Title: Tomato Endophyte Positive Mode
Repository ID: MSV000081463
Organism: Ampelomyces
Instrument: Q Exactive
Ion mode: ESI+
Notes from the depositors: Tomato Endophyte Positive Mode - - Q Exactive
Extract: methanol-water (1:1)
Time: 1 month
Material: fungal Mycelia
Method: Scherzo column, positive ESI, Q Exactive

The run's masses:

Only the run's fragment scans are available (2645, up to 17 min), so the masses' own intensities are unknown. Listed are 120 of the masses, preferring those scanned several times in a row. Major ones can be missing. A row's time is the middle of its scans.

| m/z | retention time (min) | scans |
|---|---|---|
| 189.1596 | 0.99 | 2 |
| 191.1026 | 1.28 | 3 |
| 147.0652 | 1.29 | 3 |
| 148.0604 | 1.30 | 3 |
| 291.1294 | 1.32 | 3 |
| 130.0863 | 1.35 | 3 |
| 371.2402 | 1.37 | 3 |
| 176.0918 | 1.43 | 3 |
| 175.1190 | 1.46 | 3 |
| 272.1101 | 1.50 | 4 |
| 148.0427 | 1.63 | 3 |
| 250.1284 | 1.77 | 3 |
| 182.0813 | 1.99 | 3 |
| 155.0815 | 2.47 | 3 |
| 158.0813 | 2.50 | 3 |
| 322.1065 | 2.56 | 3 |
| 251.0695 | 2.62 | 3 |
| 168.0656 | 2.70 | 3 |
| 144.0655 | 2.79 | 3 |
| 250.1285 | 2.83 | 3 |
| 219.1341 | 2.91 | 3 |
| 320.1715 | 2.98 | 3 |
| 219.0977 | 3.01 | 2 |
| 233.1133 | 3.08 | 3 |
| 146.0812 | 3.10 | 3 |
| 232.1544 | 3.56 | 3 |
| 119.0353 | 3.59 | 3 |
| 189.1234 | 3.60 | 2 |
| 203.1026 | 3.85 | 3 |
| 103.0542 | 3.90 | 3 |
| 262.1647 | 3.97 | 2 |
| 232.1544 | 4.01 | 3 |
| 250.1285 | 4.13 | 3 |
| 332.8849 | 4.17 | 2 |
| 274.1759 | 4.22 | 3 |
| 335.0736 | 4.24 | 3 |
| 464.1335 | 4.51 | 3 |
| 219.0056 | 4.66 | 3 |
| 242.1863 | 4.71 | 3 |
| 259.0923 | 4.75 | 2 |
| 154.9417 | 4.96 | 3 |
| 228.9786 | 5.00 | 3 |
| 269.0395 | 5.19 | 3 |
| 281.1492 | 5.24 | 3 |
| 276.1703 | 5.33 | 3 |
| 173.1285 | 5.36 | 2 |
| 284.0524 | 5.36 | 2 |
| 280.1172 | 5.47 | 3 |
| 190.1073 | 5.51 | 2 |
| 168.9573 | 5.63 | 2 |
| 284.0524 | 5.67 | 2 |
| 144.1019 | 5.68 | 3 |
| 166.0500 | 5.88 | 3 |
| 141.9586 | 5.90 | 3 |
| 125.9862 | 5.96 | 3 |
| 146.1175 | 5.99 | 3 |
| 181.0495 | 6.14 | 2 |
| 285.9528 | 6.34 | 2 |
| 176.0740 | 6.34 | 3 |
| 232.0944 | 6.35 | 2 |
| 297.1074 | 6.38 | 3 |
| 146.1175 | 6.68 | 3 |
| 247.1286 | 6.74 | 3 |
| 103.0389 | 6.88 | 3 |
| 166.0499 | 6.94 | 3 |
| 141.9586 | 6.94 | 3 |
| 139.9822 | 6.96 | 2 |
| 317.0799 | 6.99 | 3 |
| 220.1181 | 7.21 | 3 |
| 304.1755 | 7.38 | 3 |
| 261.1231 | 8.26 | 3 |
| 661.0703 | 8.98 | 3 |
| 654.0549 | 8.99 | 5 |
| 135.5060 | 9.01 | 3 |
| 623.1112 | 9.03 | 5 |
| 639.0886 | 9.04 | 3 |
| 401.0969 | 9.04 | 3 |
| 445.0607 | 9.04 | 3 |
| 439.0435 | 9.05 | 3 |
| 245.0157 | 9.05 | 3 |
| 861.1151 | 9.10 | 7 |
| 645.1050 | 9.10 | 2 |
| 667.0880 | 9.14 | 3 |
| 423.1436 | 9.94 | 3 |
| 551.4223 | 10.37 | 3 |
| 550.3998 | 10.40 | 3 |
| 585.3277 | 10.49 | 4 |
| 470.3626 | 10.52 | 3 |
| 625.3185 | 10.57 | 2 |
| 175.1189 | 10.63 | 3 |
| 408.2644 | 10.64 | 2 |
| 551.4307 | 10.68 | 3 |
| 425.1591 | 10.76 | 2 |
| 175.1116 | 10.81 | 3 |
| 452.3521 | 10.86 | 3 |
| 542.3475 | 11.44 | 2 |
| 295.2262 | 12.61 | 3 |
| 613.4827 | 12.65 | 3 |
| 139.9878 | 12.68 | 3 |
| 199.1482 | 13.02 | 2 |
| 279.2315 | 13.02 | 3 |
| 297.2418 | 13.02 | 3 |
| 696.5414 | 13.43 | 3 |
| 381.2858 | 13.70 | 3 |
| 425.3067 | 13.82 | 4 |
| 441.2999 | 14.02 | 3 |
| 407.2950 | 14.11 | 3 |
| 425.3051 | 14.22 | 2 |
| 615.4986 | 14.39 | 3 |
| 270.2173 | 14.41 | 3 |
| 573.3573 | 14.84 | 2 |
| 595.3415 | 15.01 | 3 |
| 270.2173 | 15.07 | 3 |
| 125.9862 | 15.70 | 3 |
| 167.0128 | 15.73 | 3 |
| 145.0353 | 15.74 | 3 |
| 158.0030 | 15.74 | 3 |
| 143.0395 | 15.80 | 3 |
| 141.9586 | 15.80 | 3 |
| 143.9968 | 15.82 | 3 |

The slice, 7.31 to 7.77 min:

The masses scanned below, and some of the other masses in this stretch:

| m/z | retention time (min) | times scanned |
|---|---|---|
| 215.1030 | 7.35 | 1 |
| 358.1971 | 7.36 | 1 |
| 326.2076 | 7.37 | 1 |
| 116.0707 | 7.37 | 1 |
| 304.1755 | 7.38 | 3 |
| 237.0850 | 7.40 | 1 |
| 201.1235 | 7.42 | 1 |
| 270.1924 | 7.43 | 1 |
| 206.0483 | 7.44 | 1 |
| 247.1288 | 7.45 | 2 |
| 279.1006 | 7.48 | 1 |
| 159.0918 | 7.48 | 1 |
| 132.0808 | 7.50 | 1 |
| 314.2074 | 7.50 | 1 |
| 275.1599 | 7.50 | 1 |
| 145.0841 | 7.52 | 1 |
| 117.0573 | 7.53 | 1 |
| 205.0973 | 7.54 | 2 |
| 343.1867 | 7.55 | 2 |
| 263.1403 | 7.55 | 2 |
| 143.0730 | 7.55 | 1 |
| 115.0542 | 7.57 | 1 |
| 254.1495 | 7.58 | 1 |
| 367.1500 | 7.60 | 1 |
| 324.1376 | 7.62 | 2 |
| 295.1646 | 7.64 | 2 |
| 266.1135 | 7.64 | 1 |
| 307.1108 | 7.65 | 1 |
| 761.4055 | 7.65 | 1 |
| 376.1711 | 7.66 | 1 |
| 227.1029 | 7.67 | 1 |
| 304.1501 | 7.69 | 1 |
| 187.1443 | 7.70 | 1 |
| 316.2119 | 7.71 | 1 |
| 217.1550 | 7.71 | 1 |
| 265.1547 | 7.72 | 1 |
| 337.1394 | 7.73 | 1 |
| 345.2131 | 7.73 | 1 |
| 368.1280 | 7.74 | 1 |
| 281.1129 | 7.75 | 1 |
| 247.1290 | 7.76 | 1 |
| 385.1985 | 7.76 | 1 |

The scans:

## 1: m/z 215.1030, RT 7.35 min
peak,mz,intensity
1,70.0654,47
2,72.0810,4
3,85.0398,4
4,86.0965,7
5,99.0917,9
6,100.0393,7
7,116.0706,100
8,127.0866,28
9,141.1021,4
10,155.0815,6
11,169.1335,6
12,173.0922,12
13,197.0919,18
Likely formula C9H14N2O4 ([M+H]+, ion C9H15N2O4+). Class: Carboxylic acids and derivatives.
Annotated peaks: 70.0654 C4H8N+ (C5H7NO4 lost); 86.0965 C5H12N+ (C4H3NO4 lost); 99.0917 C5H11N2+ (C4H4O4 lost); 100.0393 C4H6NO2+ (C5H9NO2 lost); 116.0706 C5H10NO2+ (C4H5NO2 lost); 127.0866 C6H11N2O+ (C3H4O3 lost); 155.0815 C7H11N2O2+ (C2H4O2 lost); 173.0922 C7H13N2O3+ (C2H2O lost); 197.0919 C9H13N2O3+ (H2O lost)
Ranked candidates for C9H14N2O4 [M+H]+: 1-(2-acetamidoacetyl)pyrrolidine-2-carboxylic acid, CC(=O)NCC(=O)N1CCCC1C(=O)O: 0.11; something else: 0.89

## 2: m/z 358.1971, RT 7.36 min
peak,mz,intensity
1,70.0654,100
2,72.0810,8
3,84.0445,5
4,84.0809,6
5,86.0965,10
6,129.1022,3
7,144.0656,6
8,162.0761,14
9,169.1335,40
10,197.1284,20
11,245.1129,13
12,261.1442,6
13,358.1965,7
Likely formula C16H27N3O6 ([M+H]+, ion C16H28N3O6+).
Annotated peaks: 70.0654 C4H8N+; 72.0810 C4H10N+; 84.0445 C4H6NO+; 84.0809 C5H10N+; 86.0965 C5H12N+; 144.0656 C6H10NO3+; 162.0761 C6H12NO4+ (C10H16N2O2 lost); 169.1335 C9H17N2O+ (C7H11NO5 lost); 197.1284 C10H17N2O2+ (C6H11NO4 lost); 245.1129 C10H17N2O5+ (C6H11NO lost); 261.1442 C11H21N2O5+ (C5H7NO lost); 358.1965 C16H28N3O6+ (precursor)
Ranked candidates for C16H27N3O6 [M+H]+: COC(=O)C(CCC(=O)O)NC(=O)C(NC(=O)C1CCCN1)C(C)C (in silico): 0.06; CC(C)C(NC(=O)C1CCCN1)C(=O)NC(CCCC(=O)O)C(=O)O (in silico): 0.05; CC(C)C(NC(=O)C1CCCN1)C(=O)NC(C(=O)O)C(C)CC(=O)O (in silico): 0.03; something else: 0.86

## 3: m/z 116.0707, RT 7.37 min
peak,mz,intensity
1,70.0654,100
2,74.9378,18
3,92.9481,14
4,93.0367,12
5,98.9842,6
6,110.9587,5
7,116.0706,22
[M+H]+ of C5H9NO2; probably Proline, O=C(O)C1CCCN1 or a near isomer. Class: Carboxylic acids and derivatives.
Annotated peaks: 70.0654 C4H8N+ (CH2O2 lost); 116.0706 C5H10NO2+ (precursor)
Ranked candidates for C5H9NO2 [M+H]+: Proline, O=C(O)C1CCCN1: 0.24; something else: 0.76

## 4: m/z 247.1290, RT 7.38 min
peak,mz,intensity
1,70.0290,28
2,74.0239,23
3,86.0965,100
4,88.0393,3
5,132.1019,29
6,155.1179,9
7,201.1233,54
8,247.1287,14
Likely formula C10H18N2O5 ([M+H]+, ion C10H19N2O5+).
Annotated peaks: 70.0290 C3H4NO+ (C7H15NO4 lost); 74.0239 C2H4NO2+ (C8H15NO3 lost); 86.0965 C5H12N+ (C5H7NO5 lost); 132.1019 C6H14NO2+ (C4H5NO3 lost); 155.1179 C8H15N2O+ (C2H4O4 lost); 201.1233 C9H17N2O3+ (CH2O2 lost); 247.1287 C10H19N2O5+ (precursor)
Ranked candidates for C10H18N2O5 [M+H]+: beta-Aspartylleucine, CC(C)CC(NC(=O)CC(N)C(=O)O)C(=O)O: 0.43; Asp-Ile, CCC(C)C(NC(=O)C(N)CC(=O)O)C(=O)O: 0.03; something else: 0.54

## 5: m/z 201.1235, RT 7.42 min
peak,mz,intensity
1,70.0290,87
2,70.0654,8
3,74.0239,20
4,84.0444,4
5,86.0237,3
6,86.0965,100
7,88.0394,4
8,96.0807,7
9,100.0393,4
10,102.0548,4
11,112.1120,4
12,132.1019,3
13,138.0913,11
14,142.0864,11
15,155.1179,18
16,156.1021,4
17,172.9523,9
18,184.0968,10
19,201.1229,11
Ion formula C9H17N2O3+; adduct and structure open. Class: Carboxylic acids and derivatives. Possibly formed in the source.
Annotated peaks: 70.0290 C3H4NO+ (C6H13NO2 lost); 70.0654 C4H8N+ (C5H9NO3 lost); 74.0239 C2H4NO2+ (C7H13NO lost); 86.0965 C5H12N+ (C4H5NO3 lost); 96.0807 C6H10N+ (C3H7NO3 lost); 112.1120 C7H14N+ (C2H3NO3 lost); 138.0913 C8H12NO+ (CH5NO2 lost); 142.0864 C7H12NO2+ (C2H5NO lost); 155.1179 C8H15N2O+ (CH2O2 lost); 184.0968 C9H14NO3+ (NH3 lost); 201.1229 C9H17N2O3+ (precursor)

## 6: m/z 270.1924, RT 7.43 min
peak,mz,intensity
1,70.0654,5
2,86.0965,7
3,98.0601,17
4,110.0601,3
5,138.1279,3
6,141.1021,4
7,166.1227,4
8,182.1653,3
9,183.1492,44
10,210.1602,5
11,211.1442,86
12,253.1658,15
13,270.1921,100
Likely formula C12H23N5O2 ([M+H]+, ion C12H24N5O2+). Class: Carboxylic acids and derivatives.
Annotated peaks: 70.0654 C4H8N+; 86.0965 C5H12N+ (C7H12N4O2 lost); 98.0601 C5H8NO+ (C7H16N4O lost); 141.1021 C7H13N2O+ (C5H11N3O lost); 166.1227 C10H16NO+ (C2H8N4O lost); 183.1492 C10H19N2O+ (C2H5N3O lost); 210.1602 C11H20N3O+ (CH4N2O lost); 211.1442 C11H19N2O2+ (CH5N3 lost); 253.1658 C12H21N4O2+ (NH3 lost); 270.1921 C12H24N5O2+ (precursor)
Ranked candidates for C12H23N5O2 [M+H]+: cyclo(L-Leu-Arg), CC(C)CC1NC(=O)C(CCCNC(=N)N)NC1=O: 0.44; CCC(C)C1NC(=O)C(CCCNC(=N)N)NC1=O (in silico): 0.07; something else: 0.49

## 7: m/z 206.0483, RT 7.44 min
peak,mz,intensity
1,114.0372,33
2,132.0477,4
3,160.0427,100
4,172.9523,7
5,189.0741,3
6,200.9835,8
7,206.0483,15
Likely formula C7H11NO4S ([M+H]+, ion C7H12NO4S+). Class: Carboxylic acids and derivatives.
Annotated peaks: 114.0372 C5H8NS+ (C2H4O4 lost); 160.0427 C6H10NO2S+ (CH2O2 lost); 206.0483 C7H12NO4S+ (precursor)
Ranked candidates for C7H11NO4S [M+H]+: 1,4-thiazepane-3,5-dicarboxylic acid, O=C(O)C1CCSCC(C(=O)O)N1: 0.08; CC1(C(=O)O)NC(C(=O)O)CCS1 (in silico): 0.04; CC1SCC(C(=O)O)NC1C(=O)O (in silico): 0.03; something else: 0.85

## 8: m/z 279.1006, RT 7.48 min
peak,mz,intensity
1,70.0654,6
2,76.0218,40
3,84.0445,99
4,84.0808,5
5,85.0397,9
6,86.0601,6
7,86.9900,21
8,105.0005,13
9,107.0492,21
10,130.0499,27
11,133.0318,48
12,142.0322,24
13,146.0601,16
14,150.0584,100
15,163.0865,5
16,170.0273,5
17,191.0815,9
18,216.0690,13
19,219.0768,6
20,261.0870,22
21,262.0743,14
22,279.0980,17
[M+H]+ of C10H18N2O5S; best candidate, uncertain: CCOC(=O)C(CS)NC(=O)CCC(N)C(=O)O. Class: Carboxylic acids and derivatives.
Annotated peaks: 70.0654 C4H8N+; 76.0218 C2H6NS+; 84.0445 C4H6NO+ (C6H13NO4S lost); 84.0808 C5H10N+ (C5H9NO5S lost); 85.0397 C3H5N2O+ (C7H14O4S lost); 86.0601 C4H8NO+ (C6H11NO4S lost); 86.9900 C3H3OS+ (C7H16N2O4 lost); 105.0005 C3H5O2S+ (C7H14N2O3 lost); 107.0492 C7H7O+; 130.0499 C5H8NO3+ (C5H11NO2S lost); 133.0318 C5H9O2S+ (C5H10N2O3 lost); 142.0322 C6H8NOS+ (C4H11NO4 lost); 146.0601 C9H8NO+; 150.0584 C5H12NO2S+ (C5H7NO3 lost); 163.0865 C9H11N2O+; 170.0273 C7H8NO2S+; 191.0815 C10H11N2O2+; 216.0690 C9H14NO3S+ (CH5NO2 lost); 262.0743 C10H16NO5S+ (NH3 lost); 279.0980 C10H19N2O5S+ (precursor)
Ranked candidates for C10H18N2O5S [M+H]+: CCOC(=O)C(CS)NC(=O)CCC(N)C(=O)O: 0.67; something else: 0.33

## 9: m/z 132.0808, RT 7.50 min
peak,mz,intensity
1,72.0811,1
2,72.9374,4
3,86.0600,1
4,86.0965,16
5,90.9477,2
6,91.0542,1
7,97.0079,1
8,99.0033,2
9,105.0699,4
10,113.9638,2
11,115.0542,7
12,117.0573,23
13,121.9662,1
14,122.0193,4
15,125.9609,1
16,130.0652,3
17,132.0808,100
Ion formula C9H10N+; adduct and structure open. Class: Indoles and derivatives.
Annotated peaks: 105.0699 C8H9+ (HCN lost); 115.0542 C9H7+ (NH3 lost); 117.0573 C8H7N+•; 132.0808 C9H10N+ (precursor)

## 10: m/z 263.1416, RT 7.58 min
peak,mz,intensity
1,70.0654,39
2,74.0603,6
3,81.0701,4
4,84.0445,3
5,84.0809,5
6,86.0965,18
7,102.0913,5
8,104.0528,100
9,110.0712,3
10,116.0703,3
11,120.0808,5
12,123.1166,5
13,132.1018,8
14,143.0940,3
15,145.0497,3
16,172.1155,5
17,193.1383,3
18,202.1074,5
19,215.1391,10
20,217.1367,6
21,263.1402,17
Level 3: related to the [M+H]+ ion of met-val, CSCCC(N)C(=O)NC(C(=O)O)C(C)C, with +CH2 (+14.0157 Da). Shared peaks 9, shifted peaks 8. Likely C11H22N2O3S, observed as [M+H]+. Probably one more CH2 (methylated form or homolog); the site is not known. The link is tentative.
Annotated peaks: 70.0654 C4H8N+ (C7H15NO3S lost); 74.0603 C3H8NO+ (C8H15NO2S lost); 84.0445 C4H6NO+ (C7H17NO2S lost); 84.0809 C5H10N+ (C6H13NO3S lost); 86.0965 C5H12N+ (C6H11NO3S lost); 104.0528 C4H10NS+ (C7H13NO3 lost); 116.0703 C5H10NO2+ (C6H13NOS lost); 120.0808 C8H10N+; 132.1018 C6H14NO2+ (C5H9NOS lost); 172.1155 C9H18NS+ (C2H5NO3 lost); 215.1391 C10H19N2O3+ (CH4S lost); 217.1367 C10H21N2OS+ (CH2O2 lost); 263.1402 C11H23N2O3S+ (precursor)

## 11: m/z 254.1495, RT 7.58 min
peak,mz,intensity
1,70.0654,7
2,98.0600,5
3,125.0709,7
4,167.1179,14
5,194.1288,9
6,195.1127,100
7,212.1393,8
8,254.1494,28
Likely formula C12H19N3O3 ([M+H]+, ion C12H20N3O3+). Class: Carboxylic acids and derivatives.
Annotated peaks: 70.0654 C4H8N+ (C8H12N2O3 lost); 98.0600 C5H8NO+ (C7H12N2O2 lost); 125.0709 C6H9N2O+ (C6H11NO2 lost); 167.1179 C9H15N2O+ (C3H5NO2 lost); 194.1288 C10H16N3O+ (C2H4O2 lost); 195.1127 C10H15N2O2+ (C2H5NO lost); 212.1393 C10H18N3O2+ (C2H2O lost); 254.1494 C12H20N3O3+ (precursor)
Ranked candidates for C12H19N3O3 [M+H]+: CC(=O)NCCCC1NC(=O)C2CCCN2C1=O (in silico): 0.22; something else: 0.78

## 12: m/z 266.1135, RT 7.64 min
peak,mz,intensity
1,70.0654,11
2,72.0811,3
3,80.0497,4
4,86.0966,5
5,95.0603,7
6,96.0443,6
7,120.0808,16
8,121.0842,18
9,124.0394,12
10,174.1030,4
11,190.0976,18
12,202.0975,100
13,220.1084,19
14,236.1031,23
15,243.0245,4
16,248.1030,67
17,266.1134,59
Likely formula C12H15N3O4 ([M+H]+, ion C12H16N3O4+).
Annotated peaks: 70.0654 C4H8N+ (C8H8N2O4 lost); 80.0497 C5H6N+ (C7H10N2O4 lost); 86.0966 C5H12N+ (C7H4N2O4 lost); 95.0603 C5H7N2+ (C7H9NO4 lost); 96.0443 C5H6NO+ (C7H10N2O3 lost); 120.0808 C8H10N+ (C4H6N2O4 lost); 124.0394 C6H6NO2+ (C6H10N2O2 lost); 174.1030 C10H12N3+ (C2H4O4 lost); 190.0976 C10H12N3O+ (C2H4O3 lost); 202.0975 C11H12N3O+ (CH2O2 + H2O lost); 220.1084 C11H14N3O2+ (CH2O2 lost); 236.1031 C11H14N3O3+ (CH2O lost); 248.1030 C12H14N3O3+ (H2O lost); 266.1134 C12H16N3O4+ (precursor)

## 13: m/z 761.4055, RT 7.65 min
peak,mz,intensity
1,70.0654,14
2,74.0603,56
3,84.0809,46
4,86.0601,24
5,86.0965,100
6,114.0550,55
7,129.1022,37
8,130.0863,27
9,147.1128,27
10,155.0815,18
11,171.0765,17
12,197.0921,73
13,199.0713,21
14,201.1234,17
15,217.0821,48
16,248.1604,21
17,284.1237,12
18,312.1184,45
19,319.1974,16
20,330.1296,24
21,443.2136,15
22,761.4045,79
By mass alone: 171.0765 C7H11N2O3+, 155.0815 C7H11N2O2+, 147.1128 C6H15N2O2+, 130.0863 C6H12NO2+, 129.1022 C6H13N2O+, 114.0550 C5H8NO2+, 86.0965 C5H12N+, 86.0601 C4H8NO+, 84.0809 C5H10N+, 74.0603 C3H8NO+, 70.0654 C4H8N+. Often a marker: 86.0965 (leucine or isoleucine immonium), 84.0809 (lysine or pipecolate immonium); isomers are possible. No formula scored well. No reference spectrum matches.

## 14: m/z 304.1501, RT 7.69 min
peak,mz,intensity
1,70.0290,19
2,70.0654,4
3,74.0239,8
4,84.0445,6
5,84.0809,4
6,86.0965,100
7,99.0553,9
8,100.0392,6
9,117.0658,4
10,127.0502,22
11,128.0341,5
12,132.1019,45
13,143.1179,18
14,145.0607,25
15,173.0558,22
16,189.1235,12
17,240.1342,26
Likely formula C12H21N3O6 ([M+H]+, ion C12H22N3O6+). Class: Polypeptides.
Annotated peaks: 70.0290 C3H4NO+; 70.0654 C4H8N+; 74.0239 C2H4NO2+; 84.0445 C4H6NO+; 86.0965 C5H12N+; 99.0553 C4H7N2O+; 100.0392 C4H6NO2+; 117.0658 C4H9N2O2+ (C8H13NO4 lost); 127.0502 C5H7N2O2+ (C7H15NO4 lost); 128.0341 C5H6NO3+ (C7H16N2O3 lost); 132.1019 C6H14NO2+ (C6H8N2O4 lost); 143.1179 C7H15N2O+ (C5H7NO5 lost); 145.0607 C5H9N2O3+ (C7H13NO3 lost); 173.0558 C6H9N2O4+ (C6H13NO2 lost); 189.1235 C8H17N2O3+ (C4H5NO3 lost); 240.1342 C11H18N3O3+ (CH2O2 + H2O lost)
Ranked candidates for C12H21N3O6 [M+H]+: Asp-Gly-Leu, CC(C)CC(NC(=O)CNC(=O)C(N)CC(=O)O)C(=O)O: 0.16; Asp-Gly-Ile, CCC(C)C(NC(=O)CNC(=O)C(N)CC(=O)O)C(=O)O: 0.09; something else: 0.75

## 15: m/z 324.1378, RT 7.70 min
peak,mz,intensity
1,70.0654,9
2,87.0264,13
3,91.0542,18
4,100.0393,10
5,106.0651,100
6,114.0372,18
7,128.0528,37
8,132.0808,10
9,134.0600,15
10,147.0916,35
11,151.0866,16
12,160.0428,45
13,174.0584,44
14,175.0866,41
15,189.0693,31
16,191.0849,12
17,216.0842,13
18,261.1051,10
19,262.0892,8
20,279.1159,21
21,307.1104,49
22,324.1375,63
Ion formula C15H22N3O3S+; adduct and structure open. Class: Carboxylic acids and derivatives.
Annotated peaks: 70.0654 C4H8N+; 87.0264 C4H7S+; 91.0542 C7H7+; 100.0393 C4H6NO2+; 106.0651 C7H8N+; 114.0372 C5H8NS+; 128.0528 C6H10NS+ (C9H12N2O3 lost); 132.0808 C9H10N+ (C6H12N2O3S lost); 134.0600 C8H8NO+ (C7H14N2O2S lost); 147.0916 C9H11N2+ (C6H11NO3S lost); 151.0866 C8H11N2O+ (C7H11NO2S lost); 160.0428 C6H10NO2S+ (C9H12N2O lost); 174.0584 C7H12NO2S+ (C8H10N2O lost); 175.0866 C10H11N2O+ (C5H11NO2S lost); 189.0693 C7H13N2O2S+ (C8H9NO lost); 191.0849 C7H15N2O2S+ (C8H7NO lost); 216.0842 C13H14NS+ (C2H8N2O3 lost); 261.1051 C14H17N2OS+ (CH5NO2 lost); 262.0892 C14H16NO2S+ (CH6N2O lost); 279.1159 C14H19N2O2S+ (CH3NO lost); 307.1104 C15H19N2O3S+ (NH3 lost); 324.1375 C15H22N3O3S+ (precursor)

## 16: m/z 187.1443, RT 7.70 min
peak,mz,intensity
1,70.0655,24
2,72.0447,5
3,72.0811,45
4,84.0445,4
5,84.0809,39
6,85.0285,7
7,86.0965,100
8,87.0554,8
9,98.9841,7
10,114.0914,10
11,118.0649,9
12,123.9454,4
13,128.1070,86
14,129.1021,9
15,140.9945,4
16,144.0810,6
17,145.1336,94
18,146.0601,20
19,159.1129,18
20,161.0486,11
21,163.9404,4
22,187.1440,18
Ion formula C9H19N2O2+; adduct and structure open. Class: Carboxylic acids and derivatives.
Annotated peaks: 70.0655 C4H8N+ (C5H11NO2 lost); 72.0447 C3H6NO+ (C6H13NO lost); 72.0811 C4H10N+ (C5H9NO2 lost); 84.0445 C4H6NO+ (C5H13NO lost); 84.0809 C5H10N+ (C4H9NO2 lost); 85.0285 C4H5O2+ (C5H14N2 lost); 86.0965 C5H12N+ (C4H7NO2 lost); 87.0554 C3H7N2O+ (C6H12O lost); 114.0914 C6H12NO+ (C3H7NO lost); 128.1070 C7H14NO+ (C2H5NO lost); 129.1021 C6H13N2O+ (C3H6O lost); 145.1336 C7H17N2O+ (C2H2O lost); 159.1129 C7H15N2O2+ (C2H4 lost); 187.1440 C9H19N2O2+ (precursor)

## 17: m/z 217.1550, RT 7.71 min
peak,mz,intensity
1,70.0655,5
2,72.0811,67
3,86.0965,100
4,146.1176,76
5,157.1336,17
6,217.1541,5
Likely formula C10H20N2O3 ([M+H]+, ion C10H21N2O3+). Class: Carboxylic acids and derivatives.
Annotated peaks: 70.0655 C4H8N+ (C6H13NO3 lost); 72.0811 C4H10N+ (C6H11NO3 lost); 86.0965 C5H12N+ (C5H9NO3 lost); 146.1176 C7H16NO2+ (C3H5NO lost); 157.1336 C8H17N2O+ (C2H4O2 lost); 217.1541 C10H21N2O3+ (precursor)

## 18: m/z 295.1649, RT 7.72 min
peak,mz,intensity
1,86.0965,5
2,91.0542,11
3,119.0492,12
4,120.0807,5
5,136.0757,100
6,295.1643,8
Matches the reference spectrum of H-Tyr-Leu-OH. Formula C15H22N2O4, ion [M+H]+, structure CC(C)CC(NC(=O)C(N)Cc1ccc(O)cc1)C(=O)O. The spectrum does not separate it from H-Tyr-Ile-OH (CCC(C)C(NC(=O)C(N)Cc1ccc(O)cc1)C(=O)O). (Carboxylic acids and derivatives).
Annotated peaks: 86.0965 C5H12N+; 91.0542 C7H7+; 119.0492 C8H7O+ (C7H16N2O3 lost); 120.0807 C8H10N+ (C7H13NO4 lost); 136.0757 C8H10NO+ (C7H13NO3 lost); 295.1643 C15H23N2O4+ (precursor)

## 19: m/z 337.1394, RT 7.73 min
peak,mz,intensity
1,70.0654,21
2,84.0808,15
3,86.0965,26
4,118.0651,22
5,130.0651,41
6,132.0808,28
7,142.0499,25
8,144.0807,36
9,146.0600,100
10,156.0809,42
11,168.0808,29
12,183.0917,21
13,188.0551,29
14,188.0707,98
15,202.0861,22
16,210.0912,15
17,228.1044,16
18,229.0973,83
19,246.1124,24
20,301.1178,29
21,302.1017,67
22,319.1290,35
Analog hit: 1-beta-D-Glucopyranosyl-L-tryptophan | NC(Cc1cn(C2OC(CO)C(O)C(O)C2O)c2ccccc12)C(=O)O | [M+H]+ | delta -30.0106 | -CH2O. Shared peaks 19, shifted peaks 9. Likely C16H20N2O6, observed as [M+H]+. The formula is firmer than the structure.
Annotated peaks: 118.0651 C8H8N+; 130.0651 C9H8N+; 132.0808 C9H10N+; 142.0499 C6H8NO3+ (C10H13NO3 lost); 144.0807 C10H10N+ (C6H11NO6 lost); 146.0600 C9H8NO+ (C7H13NO5 lost); 156.0809 C11H10N+ (C5H11NO6 lost); 168.0808 C12H10N+ (C4H11NO6 lost); 183.0917 C12H11N2+ (C4H10O6 lost); 188.0551 C7H10NO5+ (C9H11NO lost); 188.0707 C11H10NO2+ (C5H11NO4 lost); 202.0861 C12H12NO2+ (C4H9NO4 lost); 210.0912 C14H12NO+; 229.0973 C13H13N2O2+ (C3H8O4 lost); 246.1124 C14H16NO3+ (C2H5NO3 lost); 302.1017 C16H16NO5+ (H2O + NH3 lost)

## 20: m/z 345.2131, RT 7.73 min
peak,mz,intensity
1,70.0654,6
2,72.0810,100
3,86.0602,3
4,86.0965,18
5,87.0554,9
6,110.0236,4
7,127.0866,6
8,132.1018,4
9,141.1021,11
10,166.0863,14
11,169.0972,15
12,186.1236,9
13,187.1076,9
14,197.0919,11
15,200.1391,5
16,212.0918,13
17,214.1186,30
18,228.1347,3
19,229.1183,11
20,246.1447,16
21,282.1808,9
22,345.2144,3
Likely formula C15H28N4O5 ([M+H]+, ion C15H29N4O5+).
Annotated peaks: 70.0654 C4H8N+; 72.0810 C4H10N+; 86.0965 C5H12N+; 87.0554 C3H7N2O+; 127.0866 C6H11N2O+; 141.1021 C7H13N2O+; 166.0863 C9H12NO2+ (C6H17N3O3 lost); 169.0972 C8H13N2O2+ (C7H16N2O3 lost); 186.1236 C8H16N3O2+ (C7H13NO3 lost); 187.1076 C8H15N2O3+ (C7H14N2O2 lost); 197.0919 C9H13N2O3+ (C6H16N2O2 lost); 200.1391 C9H18N3O2+ (C6H11NO3 lost); 212.0918 C10H14NO4+ (C5H15N3O lost); 214.1186 C9H16N3O3+ (C6H13NO2 lost); 229.1183 C10H17N2O4+ (C5H12N2O lost); 246.1447 C10H20N3O4+ (C5H9NO lost); 282.1808 C14H24N3O3+ (CH5NO2 lost); 345.2144 C15H29N4O5+ (precursor)
Ranked candidates for C15H28N4O5 [M+H]+: Val-Asn-Ile, CCC(C)C(NC(=O)C(CC(N)=O)NC(=O)C(N)C(C)C)C(=O)O: 0.17; Val-Asn-Leu, CC(C)CC(NC(=O)C(CC(N)=O)NC(=O)C(N)C(C)C)C(=O)O: 0.14; something else: 0.69

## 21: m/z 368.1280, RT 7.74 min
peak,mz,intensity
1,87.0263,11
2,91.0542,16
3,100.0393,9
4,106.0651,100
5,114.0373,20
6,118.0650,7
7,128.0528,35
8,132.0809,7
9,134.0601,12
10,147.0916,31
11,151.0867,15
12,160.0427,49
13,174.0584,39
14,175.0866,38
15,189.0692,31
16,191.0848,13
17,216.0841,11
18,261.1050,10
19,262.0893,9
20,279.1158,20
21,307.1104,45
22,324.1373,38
Likely formula C16H21N3O5S ([M+H]+, ion C16H22N3O5S+). Class: Carboxylic acids and derivatives.
Annotated peaks: 87.0263 C4H7S+; 91.0542 C7H7+; 100.0393 C4H6NO2+; 106.0651 C7H8N+; 114.0373 C5H8NS+; 118.0650 C8H8N+; 128.0528 C6H10NS+; 132.0809 C9H10N+; 134.0601 C8H8NO+; 147.0916 C9H11N2+; 151.0867 C8H11N2O+; 160.0427 C6H10NO2S+; 174.0584 C7H12NO2S+ (C9H10N2O3 lost); 175.0866 C10H11N2O+ (C6H11NO4S lost); 216.0841 C13H14NS+ (C3H8N2O5 lost); 261.1050 C14H17N2OS+ (C2H5NO4 lost); 262.0893 C14H16NO2S+ (C2H6N2O3 lost); 279.1158 C14H19N2O2S+ (C2H3NO3 lost); 307.1104 C15H19N2O3S+ (CH3NO2 lost); 324.1373 C15H22N3O3S+ (CO2 lost)
Ranked candidates for C16H21N3O5S [M+H]+: CC1(C)SC(C(NC(=O)C(N)c2ccccc2)C(=O)O)NC1C(=O)O: 0.48; something else: 0.52

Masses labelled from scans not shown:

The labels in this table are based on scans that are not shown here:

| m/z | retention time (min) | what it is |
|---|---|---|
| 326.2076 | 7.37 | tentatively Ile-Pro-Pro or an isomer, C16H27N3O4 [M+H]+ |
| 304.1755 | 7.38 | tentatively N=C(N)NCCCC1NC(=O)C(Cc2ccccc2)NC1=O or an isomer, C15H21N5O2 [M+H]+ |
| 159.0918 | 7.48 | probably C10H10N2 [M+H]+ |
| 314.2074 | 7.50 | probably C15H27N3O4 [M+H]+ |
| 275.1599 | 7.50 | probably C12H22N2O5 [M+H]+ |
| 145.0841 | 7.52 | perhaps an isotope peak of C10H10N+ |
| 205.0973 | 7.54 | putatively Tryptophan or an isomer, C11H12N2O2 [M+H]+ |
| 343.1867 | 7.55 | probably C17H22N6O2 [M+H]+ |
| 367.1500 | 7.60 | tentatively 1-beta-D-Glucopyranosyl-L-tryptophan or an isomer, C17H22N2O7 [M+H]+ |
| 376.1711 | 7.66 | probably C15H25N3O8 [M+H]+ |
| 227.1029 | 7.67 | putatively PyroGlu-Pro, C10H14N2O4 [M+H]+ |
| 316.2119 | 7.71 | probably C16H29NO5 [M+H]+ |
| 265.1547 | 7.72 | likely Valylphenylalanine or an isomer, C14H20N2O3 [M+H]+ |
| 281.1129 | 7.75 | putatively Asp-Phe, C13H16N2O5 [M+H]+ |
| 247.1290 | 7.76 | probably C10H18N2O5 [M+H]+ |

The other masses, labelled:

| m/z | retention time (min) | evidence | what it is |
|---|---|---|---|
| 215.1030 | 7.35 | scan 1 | probably C9H14N2O4 [M+H]+ |
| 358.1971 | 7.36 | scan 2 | probably C16H27N3O6 [M+H]+ |
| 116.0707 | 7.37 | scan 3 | likely Proline or an isomer, C5H9NO2 [M+H]+ |
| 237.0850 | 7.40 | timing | probably [M+Na]+ of the molecule that gives 215.1030 (C9H14N2O4) |
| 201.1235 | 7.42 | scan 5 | C9H17N2O3+ |
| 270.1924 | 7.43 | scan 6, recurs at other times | probably C12H23N5O2 [M+H]+ (perhaps background, or a peak's tail) |
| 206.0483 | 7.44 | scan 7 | probably C7H11NO4S [M+H]+ |
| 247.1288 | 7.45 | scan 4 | probably C10H18N2O5 [M+H]+ |
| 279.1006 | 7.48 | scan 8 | tentatively CCOC(=O)C(CS)NC(=O)CCC(N)C(=O)O, C10H18N2O5S [M+H]+ |
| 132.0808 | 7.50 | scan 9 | C9H10N+ |
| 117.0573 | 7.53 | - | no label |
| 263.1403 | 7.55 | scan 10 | probably C11H22N2O3S [M+H]+ |
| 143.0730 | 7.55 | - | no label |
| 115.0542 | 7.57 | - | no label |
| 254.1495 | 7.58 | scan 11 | probably C12H19N3O3 [M+H]+ |
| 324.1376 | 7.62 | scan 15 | C15H22N3O3S+ |
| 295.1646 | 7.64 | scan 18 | putatively H-Tyr-Leu-OH or an isomer, C15H22N2O4 [M+H]+ |
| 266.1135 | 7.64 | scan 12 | probably C12H15N3O4 [M+H]+ |
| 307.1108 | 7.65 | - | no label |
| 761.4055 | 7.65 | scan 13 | no label |
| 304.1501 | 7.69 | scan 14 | probably C12H21N3O6 [M+H]+ |
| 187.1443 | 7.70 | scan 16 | C9H19N2O2+ |
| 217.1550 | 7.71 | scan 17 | probably C10H20N2O3 [M+H]+ |
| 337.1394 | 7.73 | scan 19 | probably C16H20N2O6 [M+H]+ |
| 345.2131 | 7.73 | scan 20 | probably C15H28N4O5 [M+H]+ |
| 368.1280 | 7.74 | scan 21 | probably C16H21N3O5S [M+H]+ |
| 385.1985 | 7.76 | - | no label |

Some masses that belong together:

- At 7.35 min, 2 masses probably come from one molecule, C9H14N2O4: 215.1030 [M+H]+ and 237.0850 [M+Na]+.